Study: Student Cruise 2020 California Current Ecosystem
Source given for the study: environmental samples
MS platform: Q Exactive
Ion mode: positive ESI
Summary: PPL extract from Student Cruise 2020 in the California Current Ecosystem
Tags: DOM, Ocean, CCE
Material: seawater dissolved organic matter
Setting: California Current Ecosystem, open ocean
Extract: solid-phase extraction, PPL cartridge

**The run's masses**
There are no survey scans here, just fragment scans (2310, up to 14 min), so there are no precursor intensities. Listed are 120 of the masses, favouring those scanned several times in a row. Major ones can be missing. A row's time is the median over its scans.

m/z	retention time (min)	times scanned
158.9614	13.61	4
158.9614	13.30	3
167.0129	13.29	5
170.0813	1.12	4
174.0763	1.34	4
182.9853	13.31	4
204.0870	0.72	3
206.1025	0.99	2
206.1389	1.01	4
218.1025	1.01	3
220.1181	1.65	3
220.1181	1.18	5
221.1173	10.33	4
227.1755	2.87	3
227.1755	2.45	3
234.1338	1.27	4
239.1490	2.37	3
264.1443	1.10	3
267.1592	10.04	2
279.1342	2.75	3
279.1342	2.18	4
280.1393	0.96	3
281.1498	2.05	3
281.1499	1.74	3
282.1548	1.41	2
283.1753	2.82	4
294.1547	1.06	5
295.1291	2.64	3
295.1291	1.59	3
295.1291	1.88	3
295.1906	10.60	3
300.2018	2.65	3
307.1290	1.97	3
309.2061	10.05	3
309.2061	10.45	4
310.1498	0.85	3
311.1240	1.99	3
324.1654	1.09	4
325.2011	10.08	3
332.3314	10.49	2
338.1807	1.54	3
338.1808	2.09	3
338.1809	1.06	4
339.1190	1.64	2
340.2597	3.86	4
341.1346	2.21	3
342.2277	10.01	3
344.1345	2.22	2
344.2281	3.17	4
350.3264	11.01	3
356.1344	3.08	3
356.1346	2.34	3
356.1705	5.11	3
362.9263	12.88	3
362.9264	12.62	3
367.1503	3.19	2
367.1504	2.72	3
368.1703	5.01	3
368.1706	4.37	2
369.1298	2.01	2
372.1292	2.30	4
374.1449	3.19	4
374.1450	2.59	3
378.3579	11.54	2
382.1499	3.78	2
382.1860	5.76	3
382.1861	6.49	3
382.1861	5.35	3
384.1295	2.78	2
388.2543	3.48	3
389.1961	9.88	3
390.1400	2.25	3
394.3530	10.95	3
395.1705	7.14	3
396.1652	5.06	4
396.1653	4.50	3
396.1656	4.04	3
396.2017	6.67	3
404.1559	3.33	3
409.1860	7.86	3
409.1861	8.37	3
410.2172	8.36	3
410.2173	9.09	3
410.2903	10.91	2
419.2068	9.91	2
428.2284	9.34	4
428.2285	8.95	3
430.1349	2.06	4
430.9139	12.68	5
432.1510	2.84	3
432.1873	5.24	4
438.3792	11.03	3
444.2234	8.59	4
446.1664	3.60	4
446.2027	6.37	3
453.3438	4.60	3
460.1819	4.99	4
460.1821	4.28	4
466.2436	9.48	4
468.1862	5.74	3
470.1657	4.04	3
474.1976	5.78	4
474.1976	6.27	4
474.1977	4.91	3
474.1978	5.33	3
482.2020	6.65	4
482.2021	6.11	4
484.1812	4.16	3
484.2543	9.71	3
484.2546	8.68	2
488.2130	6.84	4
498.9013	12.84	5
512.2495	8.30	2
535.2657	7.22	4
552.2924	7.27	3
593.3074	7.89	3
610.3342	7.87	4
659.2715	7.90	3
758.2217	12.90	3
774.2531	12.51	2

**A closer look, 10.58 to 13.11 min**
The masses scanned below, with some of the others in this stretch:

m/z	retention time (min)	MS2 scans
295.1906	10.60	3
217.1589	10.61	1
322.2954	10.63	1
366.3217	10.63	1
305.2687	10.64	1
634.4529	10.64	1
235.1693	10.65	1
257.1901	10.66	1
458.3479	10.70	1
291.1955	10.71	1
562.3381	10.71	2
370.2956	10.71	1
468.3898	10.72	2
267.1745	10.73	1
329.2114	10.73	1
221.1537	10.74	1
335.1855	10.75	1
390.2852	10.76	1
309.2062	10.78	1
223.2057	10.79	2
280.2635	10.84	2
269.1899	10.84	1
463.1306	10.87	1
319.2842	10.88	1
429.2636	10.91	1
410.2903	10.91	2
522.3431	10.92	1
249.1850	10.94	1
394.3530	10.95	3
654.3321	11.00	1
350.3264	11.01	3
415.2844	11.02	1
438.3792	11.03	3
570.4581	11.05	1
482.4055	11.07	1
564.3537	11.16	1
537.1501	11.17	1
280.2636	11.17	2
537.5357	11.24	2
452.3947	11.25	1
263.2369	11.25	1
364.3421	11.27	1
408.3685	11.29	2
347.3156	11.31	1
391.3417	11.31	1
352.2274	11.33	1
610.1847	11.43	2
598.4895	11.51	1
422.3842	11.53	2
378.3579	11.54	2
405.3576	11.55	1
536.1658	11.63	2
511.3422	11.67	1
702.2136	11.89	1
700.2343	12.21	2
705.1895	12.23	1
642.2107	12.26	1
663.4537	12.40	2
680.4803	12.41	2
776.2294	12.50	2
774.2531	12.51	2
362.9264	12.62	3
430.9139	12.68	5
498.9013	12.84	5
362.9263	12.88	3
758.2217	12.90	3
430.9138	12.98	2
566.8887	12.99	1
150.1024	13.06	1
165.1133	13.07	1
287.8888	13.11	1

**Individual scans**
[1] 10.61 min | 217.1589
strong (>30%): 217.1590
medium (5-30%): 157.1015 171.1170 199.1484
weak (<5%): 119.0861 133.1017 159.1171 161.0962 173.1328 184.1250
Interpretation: Ion formula C15H21O+; adduct and structure open.
Assigned peaks:
119.0861 C9H11+
133.1017 C10H13+
157.1015 C12H13+
159.1171 C12H15+
161.0962 C11H13O+
171.1170 C13H15+
173.1328 C13H17+
184.1250 C14H16+•
199.1484 C15H19+
217.1590 C15H21O+ (precursor)

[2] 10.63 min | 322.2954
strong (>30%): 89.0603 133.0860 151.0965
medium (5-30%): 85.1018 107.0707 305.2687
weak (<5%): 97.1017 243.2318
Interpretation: [M+NH4]+ of C17H36O4; a weak lead is 2-[2-(2-undecoxyethoxy)ethoxy]ethanol, CCCCCCCCCCCOCCOCCOCCO or something close to it. Likely class: Organooxygen compounds.
Assigned peaks:
85.1018 C6H13+
107.0707 C4H11O3+
151.0965 C6H15O4+
305.2687 C17H37O4+

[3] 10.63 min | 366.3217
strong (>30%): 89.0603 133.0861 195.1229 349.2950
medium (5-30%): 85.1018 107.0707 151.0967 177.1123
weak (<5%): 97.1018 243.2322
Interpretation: Ion C19H44NO5+, likely [M+NH4]+ of C19H40O5; structure open. Likely class: Organooxygen compounds.
Assigned peaks:
85.1018 C6H13+
107.0707 C4H11O3+
151.0967 C6H15O4+
195.1229 C8H19O5+
349.2950 C19H41O5+
Candidates for C19H40O5 [M+NH4]+, with the chance of each:
2-[2-[2-(2-undecoxyethoxy)ethoxy]ethoxy]ethanol, CCCCCCCCCCCOCCOCCOCCOCCO 49%
other 51%

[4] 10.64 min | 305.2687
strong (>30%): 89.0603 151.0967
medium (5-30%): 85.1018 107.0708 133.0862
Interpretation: Comes out with scan 2, and the two masses fit one molecule, C17H36O4, as [M+NH4]+ there and [M+H]+ here. So this ion is probably C17H37O4+.
Assigned peaks:
85.1018 C6H13+
107.0708 C4H11O3+
151.0967 C6H15O4+

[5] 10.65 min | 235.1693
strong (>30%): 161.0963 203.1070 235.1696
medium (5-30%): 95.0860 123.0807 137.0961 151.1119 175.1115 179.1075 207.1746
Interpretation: Ion formula C15H23O2+; adduct and structure open.
Assigned peaks:
95.0860 C7H11+
123.0807 C8H11O+
137.0961 C9H13O+
151.1119 C10H15O+
161.0963 C11H13O+
175.1115 C12H15O+
179.1075 C11H15O2+
207.1746 C14H23O+
235.1696 C15H23O2+ (precursor)

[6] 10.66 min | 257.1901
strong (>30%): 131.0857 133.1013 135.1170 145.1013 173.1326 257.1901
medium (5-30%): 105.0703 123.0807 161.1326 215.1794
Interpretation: Ion formula C18H25O+; adduct and structure open.
Assigned peaks:
105.0703 C8H9+
123.0807 C8H11O+
131.0857 C10H11+
133.1013 C10H13+
135.1170 C10H15+
145.1013 C11H13+
161.1326 C12H17+
173.1326 C13H17+
215.1794 C16H23+
257.1901 C18H25O+ (precursor)

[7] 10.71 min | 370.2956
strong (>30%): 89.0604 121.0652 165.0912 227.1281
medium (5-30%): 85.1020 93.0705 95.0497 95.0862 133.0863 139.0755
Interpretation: Ion C21H40NO4+, likely [M+NH4]+ of C21H36O4; structure open. Likely class: Phenol ethers.
Assigned peaks:
85.1020 C6H13+
93.0705 C7H9+
95.0497 C6H7O+
95.0862 C7H11+
121.0652 C8H9O+
139.0755 C8H11O2+
165.0912 C10H13O2+
227.1281 C12H19O4+
Candidates for C21H36O4 [M+NH4]+, with the chance of each:
CCCCCCC(C)(C)c1ccc(OCCOCCOCCO)cc1 29%
other 71%

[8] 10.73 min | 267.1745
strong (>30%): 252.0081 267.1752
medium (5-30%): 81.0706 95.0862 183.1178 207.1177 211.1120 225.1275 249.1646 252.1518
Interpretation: Ion formula C19H23O+; adduct and structure open.
Assigned peaks:
81.0706 C6H9+
95.0862 C7H11+
183.1178 C14H15+
207.1177 C16H15+
211.1120 C15H15O+
225.1275 C16H17O+
249.1646 C19H21+
252.1518 C18H20O+•
267.1752 C19H23O+ (precursor)

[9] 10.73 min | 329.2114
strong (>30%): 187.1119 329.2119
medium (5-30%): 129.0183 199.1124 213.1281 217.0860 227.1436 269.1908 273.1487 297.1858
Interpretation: Ion formula C21H29O3+; adduct and structure open.
Assigned peaks:
187.1119 C13H15O+
199.1124 C14H15O+
213.1281 C15H17O+
217.0860 C13H13O3+
227.1436 C16H19O+
269.1908 C19H25O+
273.1487 C17H21O3+
297.1858 C20H25O2+
329.2119 C21H29O3+ (precursor)

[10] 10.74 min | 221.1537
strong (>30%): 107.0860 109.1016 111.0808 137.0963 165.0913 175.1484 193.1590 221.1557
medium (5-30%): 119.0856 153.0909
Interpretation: Ion formula C14H21O2+; adduct and structure open.
Assigned peaks:
107.0860 C8H11+
109.1016 C8H13+
111.0808 C7H11O+
119.0856 C9H11+
137.0963 C9H13O+
153.0909 C9H13O2+
165.0913 C10H13O2+
175.1484 C13H19+
193.1590 C13H21O+
221.1557 C14H21O2+ (precursor)

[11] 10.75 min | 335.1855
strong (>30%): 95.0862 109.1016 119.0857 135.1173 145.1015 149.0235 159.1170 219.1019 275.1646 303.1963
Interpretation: Ion C19H27O5+, likely [M+H]+ of C19H26O5; structure open.
Assigned peaks:
95.0862 C7H11+
109.1016 C8H13+
119.0857 C9H11+
135.1173 C10H15+
145.1015 C11H13+
149.0235 C8H5O3+
159.1170 C12H15+
219.1019 C13H15O3+
275.1646 C17H23O3+

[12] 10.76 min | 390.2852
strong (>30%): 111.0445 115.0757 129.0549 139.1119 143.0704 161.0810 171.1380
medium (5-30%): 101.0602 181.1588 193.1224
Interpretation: Ion C20H40NO6+, likely [M+NH4]+ of C20H36O6; structure open. Likely class: Fatty Acyls.
Assigned peaks:
101.0602 C5H9O2+
111.0445 C6H7O2+
115.0757 C6H11O2+
129.0549 C6H9O3+
139.1119 C9H15O+
143.0704 C7H11O3+
161.0810 C7H13O4+
171.1380 C10H19O2+
181.1588 C12H21O+
193.1224 C12H17O2+

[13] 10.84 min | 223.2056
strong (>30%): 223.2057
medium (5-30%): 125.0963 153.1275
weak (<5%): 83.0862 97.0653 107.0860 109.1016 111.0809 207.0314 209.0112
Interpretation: Ion C15H27O+, likely [M+H]+ of C15H26O; structure open.
Assigned peaks:
83.0862 C6H11+
97.0653 C6H9O+
107.0860 C8H11+
109.1016 C8H13+
111.0809 C7H11O+
125.0963 C8H13O+
153.1275 C10H17O+
223.2057 C15H27O+ (precursor)
Candidates for C15H26O [M+H]+, with the chance of each:
3-heptyl-5,5-dimethylcyclohex-2-en-1-one, CCCCCCCC1=CC(=O)CC(C)(C)C1 43%
other 57%

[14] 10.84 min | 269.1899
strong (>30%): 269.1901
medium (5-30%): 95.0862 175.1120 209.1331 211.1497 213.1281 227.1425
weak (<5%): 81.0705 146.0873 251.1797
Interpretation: Best ion formula, uncertain: C19H25O+.
Assigned peaks:
81.0705 C6H9+
95.0862 C7H11+
175.1120 C12H15O+
209.1331 C16H17+
211.1497 C16H19+
213.1281 C15H17O+
251.1797 C19H23+
269.1901 C19H25O+ (precursor)

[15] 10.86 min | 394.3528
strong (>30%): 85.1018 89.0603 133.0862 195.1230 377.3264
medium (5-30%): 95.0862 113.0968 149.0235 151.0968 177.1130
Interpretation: Ion C21H48NO5+, likely [M+NH4]+ of C21H44O5; structure open. Likely class: Organooxygen compounds.
Assigned peaks:
85.1018 C6H13+
95.0862 C7H11+
113.0968 C7H13O+
151.0968 C6H15O4+
195.1230 C8H19O5+
377.3264 C21H45O5+
Candidates for C21H44O5 [M+NH4]+, with the chance of each:
2-[2-[2-(2-tridecoxyethoxy)ethoxy]ethoxy]ethanol, CCCCCCCCCCCCCOCCOCCOCCOCCO 13%
2-[2-[2-(2-tridecan-7-yloxyethoxy)ethoxy]ethoxy]ethanol, CCCCCCC(CCCCCC)OCCOCCOCCOCCO 6%
CCCCCCCCCCCC(C)OCCOCCOCCOCCO (in silico) 4%
other 77%

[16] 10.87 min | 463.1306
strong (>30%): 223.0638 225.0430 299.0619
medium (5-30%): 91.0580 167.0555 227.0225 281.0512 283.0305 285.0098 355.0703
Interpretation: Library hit: CC1CN(c2ccc(OC(F)(F)F)cc2)CC(C)N1S(=O)(=O)c1cccc2c1CC(C(=O)O)C2; C23H25F3N2O5S; [M+H-2H2O]+.
Assigned peaks:
91.0580 C4H11S+
281.0512 C16H11NO2S+•
283.0305 C15H9NO3S+•
299.0619 C16H13NO3S+•
355.0703 C19H10F3N2O2+

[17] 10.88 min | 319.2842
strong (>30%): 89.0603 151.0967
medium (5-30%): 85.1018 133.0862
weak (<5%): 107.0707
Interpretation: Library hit: Triethylene Glycol Monododecyl Ether; C18H38O4; [M+H]+; CCCCCCCCCCCCOCCOCCOCCO. Chain, branch and double-bond positions are not determined.
Assigned peaks:
85.1018 C6H13+
107.0707 C4H11O3+
151.0967 C6H15O4+

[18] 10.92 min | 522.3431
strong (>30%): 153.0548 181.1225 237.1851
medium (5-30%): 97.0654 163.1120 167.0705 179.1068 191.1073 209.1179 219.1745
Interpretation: Ion C29H48NO7+, likely [M+NH4]+ of C29H44O7; structure open.
Assigned peaks:
97.0654 C6H9O+
153.0548 C8H9O3+
163.1120 C11H15O+
167.0705 C9H11O3+
179.1068 C11H15O2+
181.1225 C11H17O2+
191.1073 C12H15O2+
209.1179 C12H17O3+
219.1745 C15H23O+
237.1851 C15H25O2+

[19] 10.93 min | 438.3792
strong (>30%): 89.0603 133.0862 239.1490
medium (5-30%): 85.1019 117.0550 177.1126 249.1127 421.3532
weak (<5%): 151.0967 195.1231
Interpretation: Ion C23H52NO6+, likely [M+NH4]+ of C23H48O6; structure open. Likely class: Organooxygen compounds.
Assigned peaks:
85.1019 C6H13+
117.0550 C5H9O3+
151.0967 C6H15O4+
239.1490 C10H23O6+
421.3532 C23H49O6+

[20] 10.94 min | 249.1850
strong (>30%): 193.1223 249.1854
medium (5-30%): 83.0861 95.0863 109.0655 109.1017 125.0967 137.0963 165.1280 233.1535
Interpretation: Ion C16H25O2+, likely [M+H]+ of C16H24O2; structure open.
Assigned peaks:
83.0861 C6H11+
95.0863 C7H11+
109.0655 C7H9O+
109.1017 C8H13+
125.0967 C8H13O+
137.0963 C9H13O+
165.1280 C11H17O+
193.1223 C12H17O2+
233.1535 C15H21O2+
249.1854 C16H25O2+ (precursor)
Candidates for C16H24O2 [M+H]+, with the chance of each:
3',5'-Bis(tert-butyl)-4'-hydroxyacetophenone, CC(=O)c1cc(C(C)(C)C)c(O)c(C(C)(C)C)c1 13%
other 87%

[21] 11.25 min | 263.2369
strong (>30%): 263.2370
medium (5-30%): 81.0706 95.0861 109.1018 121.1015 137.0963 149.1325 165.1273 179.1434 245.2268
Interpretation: Ion formula C18H31O+; adduct and structure open. Likely class: Fatty Acyls.
Assigned peaks:
81.0706 C6H9+
95.0861 C7H11+
109.1018 C8H13+
121.1015 C9H13+
137.0963 C9H13O+
149.1325 C11H17+
165.1273 C11H17O+
179.1434 C12H19O+
245.2268 C18H29+
263.2370 C18H31O+ (precursor)

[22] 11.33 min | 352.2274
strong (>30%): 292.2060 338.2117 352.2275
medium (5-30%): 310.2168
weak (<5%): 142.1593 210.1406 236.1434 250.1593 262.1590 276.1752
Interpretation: Ion C23H30NO2+, likely [M+H]+ of C23H29NO2; structure open.
Assigned peaks:
142.1593 C9H20N+
292.2060 C21H26N+
310.2168 C21H28NO+
338.2117 C22H28NO2+
352.2275 C23H30NO2+ (precursor)

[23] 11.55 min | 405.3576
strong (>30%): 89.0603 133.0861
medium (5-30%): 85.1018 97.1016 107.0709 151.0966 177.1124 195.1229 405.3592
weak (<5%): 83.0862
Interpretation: Ion formula C23H49O5+; adduct and structure open. Likely class: Organooxygen compounds.
Assigned peaks:
83.0862 C6H11+
85.1018 C6H13+
97.1016 C7H13+
107.0709 C4H11O3+
151.0966 C6H15O4+
195.1229 C8H19O5+
405.3592 C23H49O5+ (precursor)

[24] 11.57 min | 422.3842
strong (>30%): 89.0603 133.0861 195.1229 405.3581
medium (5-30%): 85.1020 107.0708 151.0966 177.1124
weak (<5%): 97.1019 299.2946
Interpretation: [M+NH4]+ of C23H48O5; a weak lead is 2-[2-[2-(2-pentadecoxyethoxy)ethoxy]ethoxy]ethanol, CCCCCCCCCCCCCCCOCCOCCOCCOCCO or something close to it. Likely class: Organooxygen compounds.
Assigned peaks:
85.1020 C6H13+
97.1019 C7H13+
107.0708 C4H11O3+
151.0966 C6H15O4+
195.1229 C8H19O5+
405.3581 C23H49O5+

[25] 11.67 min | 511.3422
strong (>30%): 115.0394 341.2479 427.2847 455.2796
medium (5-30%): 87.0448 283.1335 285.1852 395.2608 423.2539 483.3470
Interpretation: Ion formula C32H47O5+; adduct and structure open. Likely class: Benzene and substituted derivatives.
Assigned peaks:
87.0448 C4H7O2+
115.0394 C5H7O3+
283.1335 C18H19O3+
285.1852 C19H25O2+
341.2479 C23H33O2+
395.2608 C26H35O3+
423.2539 C27H35O4+
427.2847 C27H39O4+
455.2796 C28H39O5+
483.3470 C31H47O4+

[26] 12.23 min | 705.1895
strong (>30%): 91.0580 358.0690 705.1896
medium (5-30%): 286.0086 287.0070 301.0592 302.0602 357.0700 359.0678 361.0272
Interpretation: No formula scored well. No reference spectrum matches.

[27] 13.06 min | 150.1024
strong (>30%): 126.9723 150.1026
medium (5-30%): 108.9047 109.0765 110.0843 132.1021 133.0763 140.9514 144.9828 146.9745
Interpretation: Best ion formula, uncertain: C8H12N3+. The call may need more than this one scan.

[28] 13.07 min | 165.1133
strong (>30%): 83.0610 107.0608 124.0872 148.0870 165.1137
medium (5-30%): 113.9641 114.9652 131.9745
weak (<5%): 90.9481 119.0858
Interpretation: Ion formula C8H13N4+; adduct and structure open.
Assigned peaks:
83.0610 C4H7N2+
107.0608 C6H7N2+
124.0872 C6H10N3+
148.0870 C8H10N3+
165.1137 C8H13N4+ (precursor)

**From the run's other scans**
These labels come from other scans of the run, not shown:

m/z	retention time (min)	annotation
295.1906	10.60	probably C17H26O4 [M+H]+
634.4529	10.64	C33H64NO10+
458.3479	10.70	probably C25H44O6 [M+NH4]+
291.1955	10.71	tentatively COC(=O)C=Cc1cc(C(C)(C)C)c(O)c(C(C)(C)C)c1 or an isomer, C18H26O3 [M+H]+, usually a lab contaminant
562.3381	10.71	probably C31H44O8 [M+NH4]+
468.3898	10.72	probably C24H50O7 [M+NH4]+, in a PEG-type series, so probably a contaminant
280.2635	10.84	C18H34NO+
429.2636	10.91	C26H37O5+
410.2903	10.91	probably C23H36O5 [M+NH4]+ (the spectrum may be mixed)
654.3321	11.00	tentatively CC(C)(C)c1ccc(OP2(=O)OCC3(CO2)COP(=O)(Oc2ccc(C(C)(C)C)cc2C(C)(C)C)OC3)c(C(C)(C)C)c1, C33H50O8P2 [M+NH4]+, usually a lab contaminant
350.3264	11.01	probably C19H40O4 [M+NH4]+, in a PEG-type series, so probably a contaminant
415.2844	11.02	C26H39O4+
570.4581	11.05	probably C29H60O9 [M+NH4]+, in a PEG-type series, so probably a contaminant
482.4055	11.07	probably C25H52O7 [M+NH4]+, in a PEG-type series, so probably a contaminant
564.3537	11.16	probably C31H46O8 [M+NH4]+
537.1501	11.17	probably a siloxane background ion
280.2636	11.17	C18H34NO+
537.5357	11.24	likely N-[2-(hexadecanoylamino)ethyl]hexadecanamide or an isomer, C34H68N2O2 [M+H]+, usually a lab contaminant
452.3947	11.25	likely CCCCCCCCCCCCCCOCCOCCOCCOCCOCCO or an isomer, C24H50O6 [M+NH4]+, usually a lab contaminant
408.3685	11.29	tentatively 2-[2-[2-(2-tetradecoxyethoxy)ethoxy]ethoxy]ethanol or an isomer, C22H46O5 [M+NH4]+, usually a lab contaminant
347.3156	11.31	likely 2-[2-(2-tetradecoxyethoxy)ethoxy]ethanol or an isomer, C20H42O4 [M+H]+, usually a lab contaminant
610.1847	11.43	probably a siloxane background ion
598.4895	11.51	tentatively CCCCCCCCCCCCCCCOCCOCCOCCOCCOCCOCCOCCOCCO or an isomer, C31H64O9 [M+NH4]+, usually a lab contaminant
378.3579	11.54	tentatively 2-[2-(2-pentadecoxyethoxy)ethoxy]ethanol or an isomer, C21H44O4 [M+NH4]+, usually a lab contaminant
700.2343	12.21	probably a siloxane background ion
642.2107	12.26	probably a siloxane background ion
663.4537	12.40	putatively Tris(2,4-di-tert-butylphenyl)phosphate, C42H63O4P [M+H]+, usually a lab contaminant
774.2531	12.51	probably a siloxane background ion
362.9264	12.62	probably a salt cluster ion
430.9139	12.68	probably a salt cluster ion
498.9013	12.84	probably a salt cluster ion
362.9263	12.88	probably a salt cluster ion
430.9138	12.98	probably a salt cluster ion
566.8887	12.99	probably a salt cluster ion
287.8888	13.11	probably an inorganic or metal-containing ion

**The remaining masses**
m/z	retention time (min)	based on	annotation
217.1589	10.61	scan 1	C15H21O+
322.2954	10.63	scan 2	tentatively 2-[2-(2-undecoxyethoxy)ethoxy]ethanol or an isomer, C17H36O4 [M+NH4]+, usually a lab contaminant
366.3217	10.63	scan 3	probably C19H40O5 [M+NH4]+
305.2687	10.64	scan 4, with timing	probably [M+H]+ of the molecule that gives 322.2954 (tentatively 2-[2-(2-undecoxyethoxy)ethoxy]ethanol or an isomer), usually a lab contaminant
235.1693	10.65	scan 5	C15H23O2+
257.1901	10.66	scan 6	C18H25O+
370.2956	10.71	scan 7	probably C21H36O4 [M+NH4]+
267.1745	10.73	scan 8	C19H23O+
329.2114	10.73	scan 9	C21H29O3+
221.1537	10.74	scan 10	C14H21O2+
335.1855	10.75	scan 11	probably C19H26O5 [M+H]+
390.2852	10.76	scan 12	probably C20H36O6 [M+NH4]+
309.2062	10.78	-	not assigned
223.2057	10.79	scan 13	probably C15H26O [M+H]+
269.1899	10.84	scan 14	tentatively C19H25O+
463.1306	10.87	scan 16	putatively CC1CN(c2ccc(OC(F)(F)F)cc2)CC(C)N1S(=O)(=O)c1cccc2c1CC(C(=O)O)C2, C23H25F3N2O5S [M+H-2H2O]+
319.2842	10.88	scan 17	putatively Triethylene Glycol Monododecyl Ether or an isomer, C18H38O4 [M+H]+, usually a lab contaminant
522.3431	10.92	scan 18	probably C29H44O7 [M+NH4]+
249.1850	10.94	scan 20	probably C16H24O2 [M+H]+
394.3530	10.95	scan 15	probably C21H44O5 [M+NH4]+, in a PEG-type series, so probably a contaminant
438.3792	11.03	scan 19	probably C23H48O6 [M+NH4]+, in a PEG-type series, so probably a contaminant
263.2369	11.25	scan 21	C18H31O+
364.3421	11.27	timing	probably [M+NH4]+ of the molecule that gives 347.3156 (likely 2-[2-(2-tetradecoxyethoxy)ethoxy]ethanol or an isomer), usually a lab contaminant
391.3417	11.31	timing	probably [M+H]+ of the molecule that gives 408.3685 (C22H46O5), usually a lab contaminant
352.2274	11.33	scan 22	probably C23H29NO2 [M+H]+
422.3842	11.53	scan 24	tentatively 2-[2-[2-(2-pentadecoxyethoxy)ethoxy]ethoxy]ethanol or an isomer, C23H48O5 [M+NH4]+, usually a lab contaminant
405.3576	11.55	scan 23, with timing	probably [M+H]+ of the molecule that gives 422.3842 (C23H48O5), usually a lab contaminant
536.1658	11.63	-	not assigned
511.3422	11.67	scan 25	C32H47O5+
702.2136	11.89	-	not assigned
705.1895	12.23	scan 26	not assigned
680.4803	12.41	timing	probably [M+NH4]+ of the molecule that gives 663.4537 (putatively Tris(2,4-di-tert-butylphenyl)phosphate), usually a lab contaminant
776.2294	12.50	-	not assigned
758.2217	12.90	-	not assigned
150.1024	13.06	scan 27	tentatively C8H12N3+
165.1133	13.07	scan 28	C8H13N4+

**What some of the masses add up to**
- At 10.63 min, 2 masses probably come from one molecule, tentatively 2-[2-(2-undecoxyethoxy)ethoxy]ethanol or an isomer (C17H36O4), usually a lab contaminant: 322.2954 [M+NH4]+ and 305.2687 [M+H]+.
- At 11.29 min, 2 masses probably come from one molecule, tentatively 2-[2-[2-(2-tetradecoxyethoxy)ethoxy]ethoxy]ethanol or an isomer (C22H46O5), usually a lab contaminant: 408.3685 [M+NH4]+ and 391.3417 [M+H]+.
- At 11.31 min, 2 masses probably come from one molecule, likely 2-[2-(2-tetradecoxyethoxy)ethoxy]ethanol or an isomer (C20H42O4), usually a lab contaminant: 347.3156 [M+H]+ and 364.3421 [M+NH4]+.
- At 11.53 min, 2 masses probably come from one molecule, tentatively 2-[2-[2-(2-pentadecoxyethoxy)ethoxy]ethoxy]ethanol or an isomer (C23H48O5), usually a lab contaminant: 422.3842 [M+NH4]+ and 405.3576 [M+H]+.
- At 12.40 min, 2 masses probably come from one molecule, putatively Tris(2,4-di-tert-butylphenyl)phosphate (C42H63O4P), usually a lab contaminant: 663.4537 [M+H]+ and 680.4803 [M+NH4]+.